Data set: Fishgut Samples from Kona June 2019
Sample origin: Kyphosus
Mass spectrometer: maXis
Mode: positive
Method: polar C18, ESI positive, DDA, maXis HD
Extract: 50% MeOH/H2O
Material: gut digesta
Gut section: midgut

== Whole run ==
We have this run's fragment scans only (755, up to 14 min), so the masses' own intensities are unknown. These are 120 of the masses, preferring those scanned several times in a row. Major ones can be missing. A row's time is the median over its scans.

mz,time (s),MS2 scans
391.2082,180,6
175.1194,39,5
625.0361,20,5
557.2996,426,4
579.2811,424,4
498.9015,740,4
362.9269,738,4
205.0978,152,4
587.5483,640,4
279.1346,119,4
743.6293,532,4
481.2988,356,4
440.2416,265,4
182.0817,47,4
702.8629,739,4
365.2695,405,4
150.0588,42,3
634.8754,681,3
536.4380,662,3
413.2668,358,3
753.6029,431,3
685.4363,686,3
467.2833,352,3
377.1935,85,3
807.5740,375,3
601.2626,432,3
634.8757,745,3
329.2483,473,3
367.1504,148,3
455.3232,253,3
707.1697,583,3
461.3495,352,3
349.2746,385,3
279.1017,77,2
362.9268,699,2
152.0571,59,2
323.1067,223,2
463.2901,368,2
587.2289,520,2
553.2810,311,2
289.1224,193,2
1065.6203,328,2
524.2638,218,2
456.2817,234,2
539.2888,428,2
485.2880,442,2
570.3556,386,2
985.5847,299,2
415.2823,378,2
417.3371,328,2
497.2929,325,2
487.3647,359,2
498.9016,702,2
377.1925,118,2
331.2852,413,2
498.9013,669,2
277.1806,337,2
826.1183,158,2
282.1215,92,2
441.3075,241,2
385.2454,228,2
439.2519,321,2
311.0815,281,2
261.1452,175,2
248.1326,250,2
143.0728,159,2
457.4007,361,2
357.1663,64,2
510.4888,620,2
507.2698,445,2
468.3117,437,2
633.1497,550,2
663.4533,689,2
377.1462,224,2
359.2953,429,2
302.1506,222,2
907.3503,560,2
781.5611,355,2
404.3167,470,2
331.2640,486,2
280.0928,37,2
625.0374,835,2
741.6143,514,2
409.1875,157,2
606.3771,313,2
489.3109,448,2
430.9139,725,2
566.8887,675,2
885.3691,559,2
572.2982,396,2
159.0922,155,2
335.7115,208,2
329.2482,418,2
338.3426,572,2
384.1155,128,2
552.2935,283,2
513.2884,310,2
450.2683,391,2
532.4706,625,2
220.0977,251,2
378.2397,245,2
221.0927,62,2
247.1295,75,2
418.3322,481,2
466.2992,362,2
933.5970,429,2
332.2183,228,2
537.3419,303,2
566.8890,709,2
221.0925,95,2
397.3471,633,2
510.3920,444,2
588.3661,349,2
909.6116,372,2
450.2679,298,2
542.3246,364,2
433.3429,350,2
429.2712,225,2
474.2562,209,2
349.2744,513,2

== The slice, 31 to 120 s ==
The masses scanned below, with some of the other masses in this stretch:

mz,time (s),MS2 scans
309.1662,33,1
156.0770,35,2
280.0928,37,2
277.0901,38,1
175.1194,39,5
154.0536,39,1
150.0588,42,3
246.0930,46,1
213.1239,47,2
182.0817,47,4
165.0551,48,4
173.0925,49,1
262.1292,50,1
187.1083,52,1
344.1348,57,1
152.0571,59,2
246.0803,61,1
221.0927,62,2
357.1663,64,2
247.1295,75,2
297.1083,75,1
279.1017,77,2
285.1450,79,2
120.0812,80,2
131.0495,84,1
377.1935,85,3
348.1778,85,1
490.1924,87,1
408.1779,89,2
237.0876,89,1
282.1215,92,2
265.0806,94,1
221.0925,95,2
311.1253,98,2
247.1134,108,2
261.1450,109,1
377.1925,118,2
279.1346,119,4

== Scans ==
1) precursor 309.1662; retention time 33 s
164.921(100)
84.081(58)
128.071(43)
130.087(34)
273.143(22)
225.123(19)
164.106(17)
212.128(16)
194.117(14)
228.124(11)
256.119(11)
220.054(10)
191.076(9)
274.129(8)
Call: Peaks explained: 225.123 C11H17N2O3+, 130.087 C6H12NO2+, 128.071 C6H10NO2+, 84.081 C5H10N+. Ion C12H25N2O7+, likely [M+H]+ of C12H24N2O7; structure open.
Structure candidates for C12H24N2O7 [M+H]+, most likely first:
46% fructosyl-lysine, NC(CCCCNCC(=O)C(O)C(O)C(O)CO)C(=O)O
4% NC(CCCCNC(C=O)C(O)C(O)C(O)CO)C(=O)O
50% something else

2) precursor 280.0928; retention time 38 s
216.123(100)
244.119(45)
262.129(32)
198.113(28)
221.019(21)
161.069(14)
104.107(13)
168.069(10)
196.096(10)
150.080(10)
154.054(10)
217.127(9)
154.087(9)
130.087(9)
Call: Precursor loses C3H9N to 221.019. Ion formula C8H20NNaO6P+; adduct and structure open. This scan alone may not settle the call. Much of the strong signal is not assigned to this ion.

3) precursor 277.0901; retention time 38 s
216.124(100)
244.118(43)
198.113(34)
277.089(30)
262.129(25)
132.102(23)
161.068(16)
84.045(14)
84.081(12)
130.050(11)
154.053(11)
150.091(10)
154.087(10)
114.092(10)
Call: Small ions: 154.087 C8H12NO2+, 130.050 C5H8NO3+, 114.092 C6H12NO+, 84.081 C5H10N+, 84.045 C4H6NO+.

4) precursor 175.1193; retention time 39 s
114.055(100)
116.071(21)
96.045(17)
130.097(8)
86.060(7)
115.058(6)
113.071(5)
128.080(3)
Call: Fragments: 116.071 C5H10NO2+, 114.055 C5H8NO2+. [M+H]+ of C6H14N4O2; best candidate, uncertain: Arginine, NC(N)=NCCCC(N)C(=O)O.
Structure candidates for C6H14N4O2 [M+H]+, most likely first:
62% Arginine, NC(N)=NCCCC(N)C(=O)O
38% something else

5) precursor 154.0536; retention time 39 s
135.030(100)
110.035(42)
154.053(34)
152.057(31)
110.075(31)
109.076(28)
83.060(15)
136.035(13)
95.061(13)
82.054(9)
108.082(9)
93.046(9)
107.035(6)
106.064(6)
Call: Unknown.

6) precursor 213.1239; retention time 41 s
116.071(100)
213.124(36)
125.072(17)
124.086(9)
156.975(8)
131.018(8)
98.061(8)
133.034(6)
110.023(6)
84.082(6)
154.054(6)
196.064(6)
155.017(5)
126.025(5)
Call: Peaks explained: 125.072 C6H9N2O+, 116.071 C5H10NO2+, 110.023 C5H4NO2+, 98.061 C5H8NO+. Ion C10H17N2O3+, likely [M+H]+ of C10H16N2O3; structure open.

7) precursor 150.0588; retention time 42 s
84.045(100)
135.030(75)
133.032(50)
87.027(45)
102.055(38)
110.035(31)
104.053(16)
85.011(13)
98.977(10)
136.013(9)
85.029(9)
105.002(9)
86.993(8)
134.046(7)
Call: Fragments: 133.032 C5H9O2S+, 87.027 C4H7S+, 84.045 C4H6NO+. Ion formula C5H12NO2S+; adduct and structure open. Class: Carboxylic acids and derivatives.

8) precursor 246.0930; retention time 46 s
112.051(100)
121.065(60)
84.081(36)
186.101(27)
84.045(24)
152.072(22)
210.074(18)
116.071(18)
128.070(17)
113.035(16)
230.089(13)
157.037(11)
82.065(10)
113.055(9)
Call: Small ions: 152.072 C8H10NO2+, 116.071 C5H10NO2+, 113.035 C4H5N2O2+, 84.045 C4H6NO+, 82.065 C5H8N+.

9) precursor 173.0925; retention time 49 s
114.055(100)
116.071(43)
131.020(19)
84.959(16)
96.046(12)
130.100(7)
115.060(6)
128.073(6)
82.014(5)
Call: Assigned product ions: 116.071 C5H10NO2+, 114.055 C5H8NO2+. Ion C7H13N2O3+, likely [M+H]+ of C7H12N2O3; structure open.

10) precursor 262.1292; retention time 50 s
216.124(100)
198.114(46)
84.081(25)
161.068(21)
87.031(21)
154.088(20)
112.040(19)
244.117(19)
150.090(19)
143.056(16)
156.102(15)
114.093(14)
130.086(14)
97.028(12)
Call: Assigned ions: 216.124 C10H18NO4+, 198.114 C10H16NO3+, 112.040 C5H6NO2+, 84.081 C5H10N+. Ion formula C11H20NO6+; adduct and structure open. Class: Carboxylic acids and derivatives.
Structure candidates for C11H21NO7 [M+H-H2O]+, most likely first:
14% CC(C)C(NCC(=O)C(O)C(O)C(O)CO)C(=O)O
8% N-(1-deoxy-fructopyranos-1-yl)-valine betaine, CC(C)C(NCC1(O)OCC(O)C(O)C1O)C(=O)O
7% N-(1-Deoxy-1-fructosyl)valine, CC(C)C(NCC1(O)OC(CO)C(O)C1O)C(=O)O
71% something else

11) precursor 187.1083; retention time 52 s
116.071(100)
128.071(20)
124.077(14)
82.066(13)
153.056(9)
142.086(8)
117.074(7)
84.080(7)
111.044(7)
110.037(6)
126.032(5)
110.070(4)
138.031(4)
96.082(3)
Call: Fragments: 128.071 C6H10NO2+, 124.077 C7H10NO+, 116.071 C5H10NO2+, 82.066 C5H8N+. Ion C8H15N2O3+, likely [M+H]+ of C8H14N2O3; structure open. Class: Carboxylic acids and derivatives.
Structure candidates for C8H14N2O3 [M+H]+, most likely first:
11% Alanyl-proline, CC(N)C(=O)N1CCCC1C(=O)O
3% 1-[2-(methylamino)acetyl]pyrrolidine-2-carboxylic acid, CNCC(=O)N1CCCC1C(=O)O
86% something else

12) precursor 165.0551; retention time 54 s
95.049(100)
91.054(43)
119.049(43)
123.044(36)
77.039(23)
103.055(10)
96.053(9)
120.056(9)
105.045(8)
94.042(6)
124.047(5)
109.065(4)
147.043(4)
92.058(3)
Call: Fragments: 123.044 C7H7O2+, 119.049 C8H7O+, 103.055 C8H7+, 95.049 C6H7O+, 91.054 C7H7+, 77.039 C6H5+. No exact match. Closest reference: Tropic acid, O=C(O)C(CO)c1ccccc1 ([M+H-H2O]+ 149.0597), shifted by +15.9949 (+O). (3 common, 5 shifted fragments) Ion formula C9H9O3+. The scaffold is a hypothesis.

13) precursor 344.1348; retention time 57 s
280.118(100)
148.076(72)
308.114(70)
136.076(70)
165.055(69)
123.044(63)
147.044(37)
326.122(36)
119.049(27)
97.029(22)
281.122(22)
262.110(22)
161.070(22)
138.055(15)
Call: Assigned product ions: 308.114 C15H18NO6+, 280.118 C14H18NO5+, 148.076 C9H10NO+. Ion formula C15H22NO8+; adduct and structure open. Class: Carboxylic acids and derivatives.

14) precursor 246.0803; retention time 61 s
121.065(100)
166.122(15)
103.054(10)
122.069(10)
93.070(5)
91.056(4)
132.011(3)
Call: Assigned ions: 121.065 C8H9O+, 103.054 C8H7+. Ion formula C10H16NO4S+; adduct and structure open. Class: Organic sulfuric acids and derivatives.

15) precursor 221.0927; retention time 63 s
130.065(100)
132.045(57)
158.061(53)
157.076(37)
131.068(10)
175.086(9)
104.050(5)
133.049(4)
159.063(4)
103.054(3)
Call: Fragments: 132.045 C8H6NO+, 130.065 C9H8N+. Ion C11H13N2O3+, likely [M+H]+ of C11H12N2O3; structure open. Class: Indoles and derivatives.
Structure candidates for C11H12N2O3 [M+H]+, most likely first:
22% Oxindolylalanine, NC(CC1C(=O)Nc2ccccc21)C(=O)O
5% 2-amino-3-(3-hydroxyindol-3-yl)propanoic acid, NC(CC1(O)C=Nc2ccccc21)C(=O)O
4% 2-(3-amino-2-oxo-3,4-dihydro-1H-quinolin-4-yl)acetic acid, NC1C(=O)Nc2ccccc2C1CC(=O)O
3% NC1CC2(O)C(O)c3ccccc3N2C1=O (in silico)
66% something else

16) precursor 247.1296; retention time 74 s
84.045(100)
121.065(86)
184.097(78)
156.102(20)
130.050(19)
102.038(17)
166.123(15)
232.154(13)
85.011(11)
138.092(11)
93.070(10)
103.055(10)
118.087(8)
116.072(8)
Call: Peaks explained: 121.065 C8H9O+, 84.045 C4H6NO+. Ion C10H19N2O5+, likely [M+H]+ of C10H18N2O5; structure open. Class: Carboxylic acids and derivatives.
Structure candidates for C10H18N2O5 [M+H]+, most likely first:
24% gamma-glutamylvaline, CC(C)C(NC(=O)CCC(N)C(=O)O)C(=O)O
76% something else

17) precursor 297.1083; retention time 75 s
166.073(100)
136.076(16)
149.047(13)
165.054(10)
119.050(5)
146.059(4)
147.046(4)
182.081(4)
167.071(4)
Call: Assigned ions: 182.081 C9H12NO3+, 136.076 C8H10NO+, 119.050 C8H7O+. Ion formula probably C13H17N2O6+.

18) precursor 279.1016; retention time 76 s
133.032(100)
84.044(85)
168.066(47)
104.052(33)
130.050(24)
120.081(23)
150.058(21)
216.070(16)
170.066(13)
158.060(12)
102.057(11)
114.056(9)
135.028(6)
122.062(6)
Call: The precursor loses C5H7NO3 (pyroglutamic acid) to 150.058. C10H18N2O5S, [M+H]+: gamma-Glutamylmethionine or an isomer (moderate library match). CSCCC(NC(=O)CCC(N)C(=O)O)C(=O)O. (Carboxylic acids and derivatives)

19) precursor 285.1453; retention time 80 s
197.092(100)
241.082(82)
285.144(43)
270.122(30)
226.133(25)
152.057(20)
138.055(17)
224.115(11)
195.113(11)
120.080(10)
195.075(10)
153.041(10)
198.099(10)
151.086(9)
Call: Losses: C4H8O2 (C4H8O2) to 197.092. C13H20N2O5, [M+H]+: Palythene or an isomer (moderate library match). CC=CNC1=C(OC)C(=NCC(=O)O)CC(O)(CO)C1 The spectrum does not separate it from CCC=NC1=C(OC)C(=NCC(=O)O)CC(O)(CO)C1. Compound class: Carboxylic acids and derivatives.

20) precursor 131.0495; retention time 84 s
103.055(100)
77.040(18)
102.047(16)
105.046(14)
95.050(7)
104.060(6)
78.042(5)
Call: Ion formula C9H7O+; adduct and structure open.

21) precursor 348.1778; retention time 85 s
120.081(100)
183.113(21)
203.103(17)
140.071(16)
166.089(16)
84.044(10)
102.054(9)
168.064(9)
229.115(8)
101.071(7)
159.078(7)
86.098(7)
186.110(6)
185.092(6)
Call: Ion C14H26N3O7+, likely [M+H]+ of C14H25N3O7; structure open.
Structure candidates for C14H25N3O7 [M+H]+, most likely first:
46% Thr-Glu-Val, CC(C)C(NC(=O)C(CCC(=O)O)NC(=O)C(N)C(C)O)C(=O)O
4% Val-Glu-Thr, CC(C)C(N)C(=O)NC(CCC(=O)O)C(=O)NC(C(=O)O)C(C)O
50% something else

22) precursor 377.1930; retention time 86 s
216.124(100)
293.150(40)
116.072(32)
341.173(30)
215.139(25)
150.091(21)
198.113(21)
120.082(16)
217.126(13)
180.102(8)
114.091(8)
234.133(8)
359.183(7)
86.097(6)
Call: Ion C16H29N2O8+, likely [M+H]+ of C16H28N2O8; structure open. Class: Carboxylic acids and derivatives.
Structure candidates for C16H28N2O8 [M+H]+, most likely first:
14% CC(C)C(NCC(=O)C(O)C(O)C(O)CO)C(=O)N1CCCC1C(=O)O (in silico)
86% something else

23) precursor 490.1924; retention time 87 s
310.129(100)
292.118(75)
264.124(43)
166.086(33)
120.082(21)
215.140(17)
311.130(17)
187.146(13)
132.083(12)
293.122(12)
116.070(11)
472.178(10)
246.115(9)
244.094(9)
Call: Assigned ions: 310.129 C15H20NO6+, 292.118 C15H18NO5+, 264.124 C14H18NO4+. Ion C21H32NO12+, likely [M+H]+ of C21H31NO12; structure open. Class: Carboxylic acids and derivatives.
Structure candidates for C21H31NO12 [M+H]+, most likely first:
24% O=C(O)C(Cc1ccccc1)NCC1(O)OCC(O)C(OC2OC(CO)C(O)C(O)C2O)C1O
6% O=C(O)C(Cc1ccccc1)NCC1(O)OC(CO)C(OC2OC(CO)C(O)C(O)C2O)C1O (in silico)
70% something else

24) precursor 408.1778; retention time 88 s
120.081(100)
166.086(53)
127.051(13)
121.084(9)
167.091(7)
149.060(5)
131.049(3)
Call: Ion C19H26N3O7+, likely [M+H]+ of C19H25N3O7; structure open.

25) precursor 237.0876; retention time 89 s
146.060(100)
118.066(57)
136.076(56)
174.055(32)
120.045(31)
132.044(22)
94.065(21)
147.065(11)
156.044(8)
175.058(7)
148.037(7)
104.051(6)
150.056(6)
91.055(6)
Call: C11H12N2O4, [M+H]+: Formylkynurenine or an isomer (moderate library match). c1cccc(NC=O)c1C(=O)CC(N)C(=O)O. Compound class: Organic oxygen compounds / Organooxygen compounds.

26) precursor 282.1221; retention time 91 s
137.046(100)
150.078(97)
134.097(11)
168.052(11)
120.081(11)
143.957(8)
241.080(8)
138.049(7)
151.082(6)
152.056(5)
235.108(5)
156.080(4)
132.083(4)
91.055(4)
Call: Assigned product ions: 150.078 C6H8N5+, 137.046 C5H5N4O+, 134.097 C9H12N+. Ion formula C11H16N5O4+; adduct and structure open. Class: Purine nucleosides.

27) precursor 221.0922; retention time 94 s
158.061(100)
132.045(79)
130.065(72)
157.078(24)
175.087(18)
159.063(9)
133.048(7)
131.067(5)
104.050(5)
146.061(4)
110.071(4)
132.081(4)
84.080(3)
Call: Peaks explained: 158.061 C10H8NO+, 132.045 C8H6NO+, 130.065 C9H8N+. Ion C11H13N2O3+, likely [M+H]+ of C11H12N2O3; structure open. Class: Indoles and derivatives.
Structure candidates for C11H12N2O3 [M+H]+, most likely first:
22% Oxindolylalanine, NC(CC1C(=O)Nc2ccccc21)C(=O)O
5% 2-amino-3-(3-hydroxyindol-3-yl)propanoic acid, NC(CC1(O)C=Nc2ccccc21)C(=O)O
4% 2-(3-amino-2-oxo-3,4-dihydro-1H-quinolin-4-yl)acetic acid, NC1C(=O)Nc2ccccc2C1CC(=O)O
3% NC1CC2(O)C(O)c3ccccc3N2C1=O (in silico)
66% something else

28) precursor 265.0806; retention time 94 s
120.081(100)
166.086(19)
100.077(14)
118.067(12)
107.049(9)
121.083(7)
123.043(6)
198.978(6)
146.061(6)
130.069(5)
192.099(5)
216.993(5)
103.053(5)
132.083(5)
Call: Small ions: 120.081 C8H10N+, 107.049 C7H7O+.

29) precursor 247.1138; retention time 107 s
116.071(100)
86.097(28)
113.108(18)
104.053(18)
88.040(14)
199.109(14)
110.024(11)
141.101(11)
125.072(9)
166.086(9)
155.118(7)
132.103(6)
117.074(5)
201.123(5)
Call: Small ions: 125.072 C6H9N2O+, 88.040 C3H6NO2+.

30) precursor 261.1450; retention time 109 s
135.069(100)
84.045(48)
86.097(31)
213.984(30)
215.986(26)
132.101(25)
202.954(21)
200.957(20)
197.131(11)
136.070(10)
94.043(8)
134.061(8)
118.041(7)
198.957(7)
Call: Ion C11H21N2O5+, likely [M+H]+ of C11H20N2O5; structure open. Class: Carboxylic acids and derivatives. This scan alone may not settle the call.
Structure candidates for C11H20N2O5 [M+H]+, most likely first:
45% Glu-Leu, CC(C)CC(NC(=O)C(N)CCC(=O)O)C(=O)O
4% glutamylisoleucine, CCC(C)C(NC(=O)C(N)CCC(=O)O)C(=O)O
51% something else

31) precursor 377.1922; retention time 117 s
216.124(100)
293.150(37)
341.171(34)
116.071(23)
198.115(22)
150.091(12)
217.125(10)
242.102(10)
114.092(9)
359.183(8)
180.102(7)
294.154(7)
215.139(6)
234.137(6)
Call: Peaks explained: 341.171 C16H25N2O6+, 293.150 C15H21N2O4+, 216.124 C10H18NO4+, 116.071 C5H10NO2+. Ion C16H29N2O8+, likely [M+H]+ of C16H28N2O8; structure open. Class: Carboxylic acids and derivatives.
Structure candidates for C16H28N2O8 [M+H]+, most likely first:
14% CC(C)C(NCC(=O)C(O)C(O)C(O)CO)C(=O)N1CCCC1C(=O)O (in silico)
86% something else

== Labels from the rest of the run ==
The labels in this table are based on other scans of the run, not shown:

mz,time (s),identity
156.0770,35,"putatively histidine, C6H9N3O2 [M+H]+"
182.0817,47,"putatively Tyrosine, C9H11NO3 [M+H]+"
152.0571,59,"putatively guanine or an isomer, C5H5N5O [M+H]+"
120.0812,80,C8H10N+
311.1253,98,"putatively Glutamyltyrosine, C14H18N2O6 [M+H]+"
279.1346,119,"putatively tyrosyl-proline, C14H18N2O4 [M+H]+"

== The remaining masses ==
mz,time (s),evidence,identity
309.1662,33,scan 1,probably C12H24N2O7 [M+H]+
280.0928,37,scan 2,probably C8H20NNaO6P+ (the spectrum may be mixed)
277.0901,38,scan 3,unknown
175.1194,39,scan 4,"tentatively Arginine, C6H14N4O2 [M+H]+"
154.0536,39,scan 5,unknown
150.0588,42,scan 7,C5H12NO2S+
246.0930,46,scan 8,unknown
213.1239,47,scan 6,probably C10H16N2O3 [M+H]+
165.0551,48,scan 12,C9H9O3+
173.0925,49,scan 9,probably C7H12N2O3 [M+H]+
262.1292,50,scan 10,C11H20NO6+
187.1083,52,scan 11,probably C8H14N2O3 [M+H]+
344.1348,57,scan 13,C15H22NO8+
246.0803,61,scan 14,C10H16NO4S+
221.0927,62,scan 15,probably C11H12N2O3 [M+H]+
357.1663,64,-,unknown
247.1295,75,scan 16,probably C10H18N2O5 [M+H]+
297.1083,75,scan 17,tentatively C13H17N2O6+
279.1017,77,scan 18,"tentatively gamma-Glutamylmethionine or an isomer, C10H18N2O5S [M+H]+"
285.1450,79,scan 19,"tentatively Palythene or an isomer, C13H20N2O5 [M+H]+"
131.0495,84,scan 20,C9H7O+
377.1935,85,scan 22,probably C16H28N2O8 [M+H]+
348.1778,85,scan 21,probably C14H25N3O7 [M+H]+
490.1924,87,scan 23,probably C21H31NO12 [M+H]+
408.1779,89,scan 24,probably C19H25N3O7 [M+H]+
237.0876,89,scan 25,"tentatively Formylkynurenine or an isomer, C11H12N2O4 [M+H]+"
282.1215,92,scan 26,C11H16N5O4+
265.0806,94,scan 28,unknown
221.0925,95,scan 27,probably C11H12N2O3 [M+H]+
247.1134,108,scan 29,unknown
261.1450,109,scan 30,probably C11H20N2O5 [M+H]+
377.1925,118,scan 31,probably C16H28N2O8 [M+H]+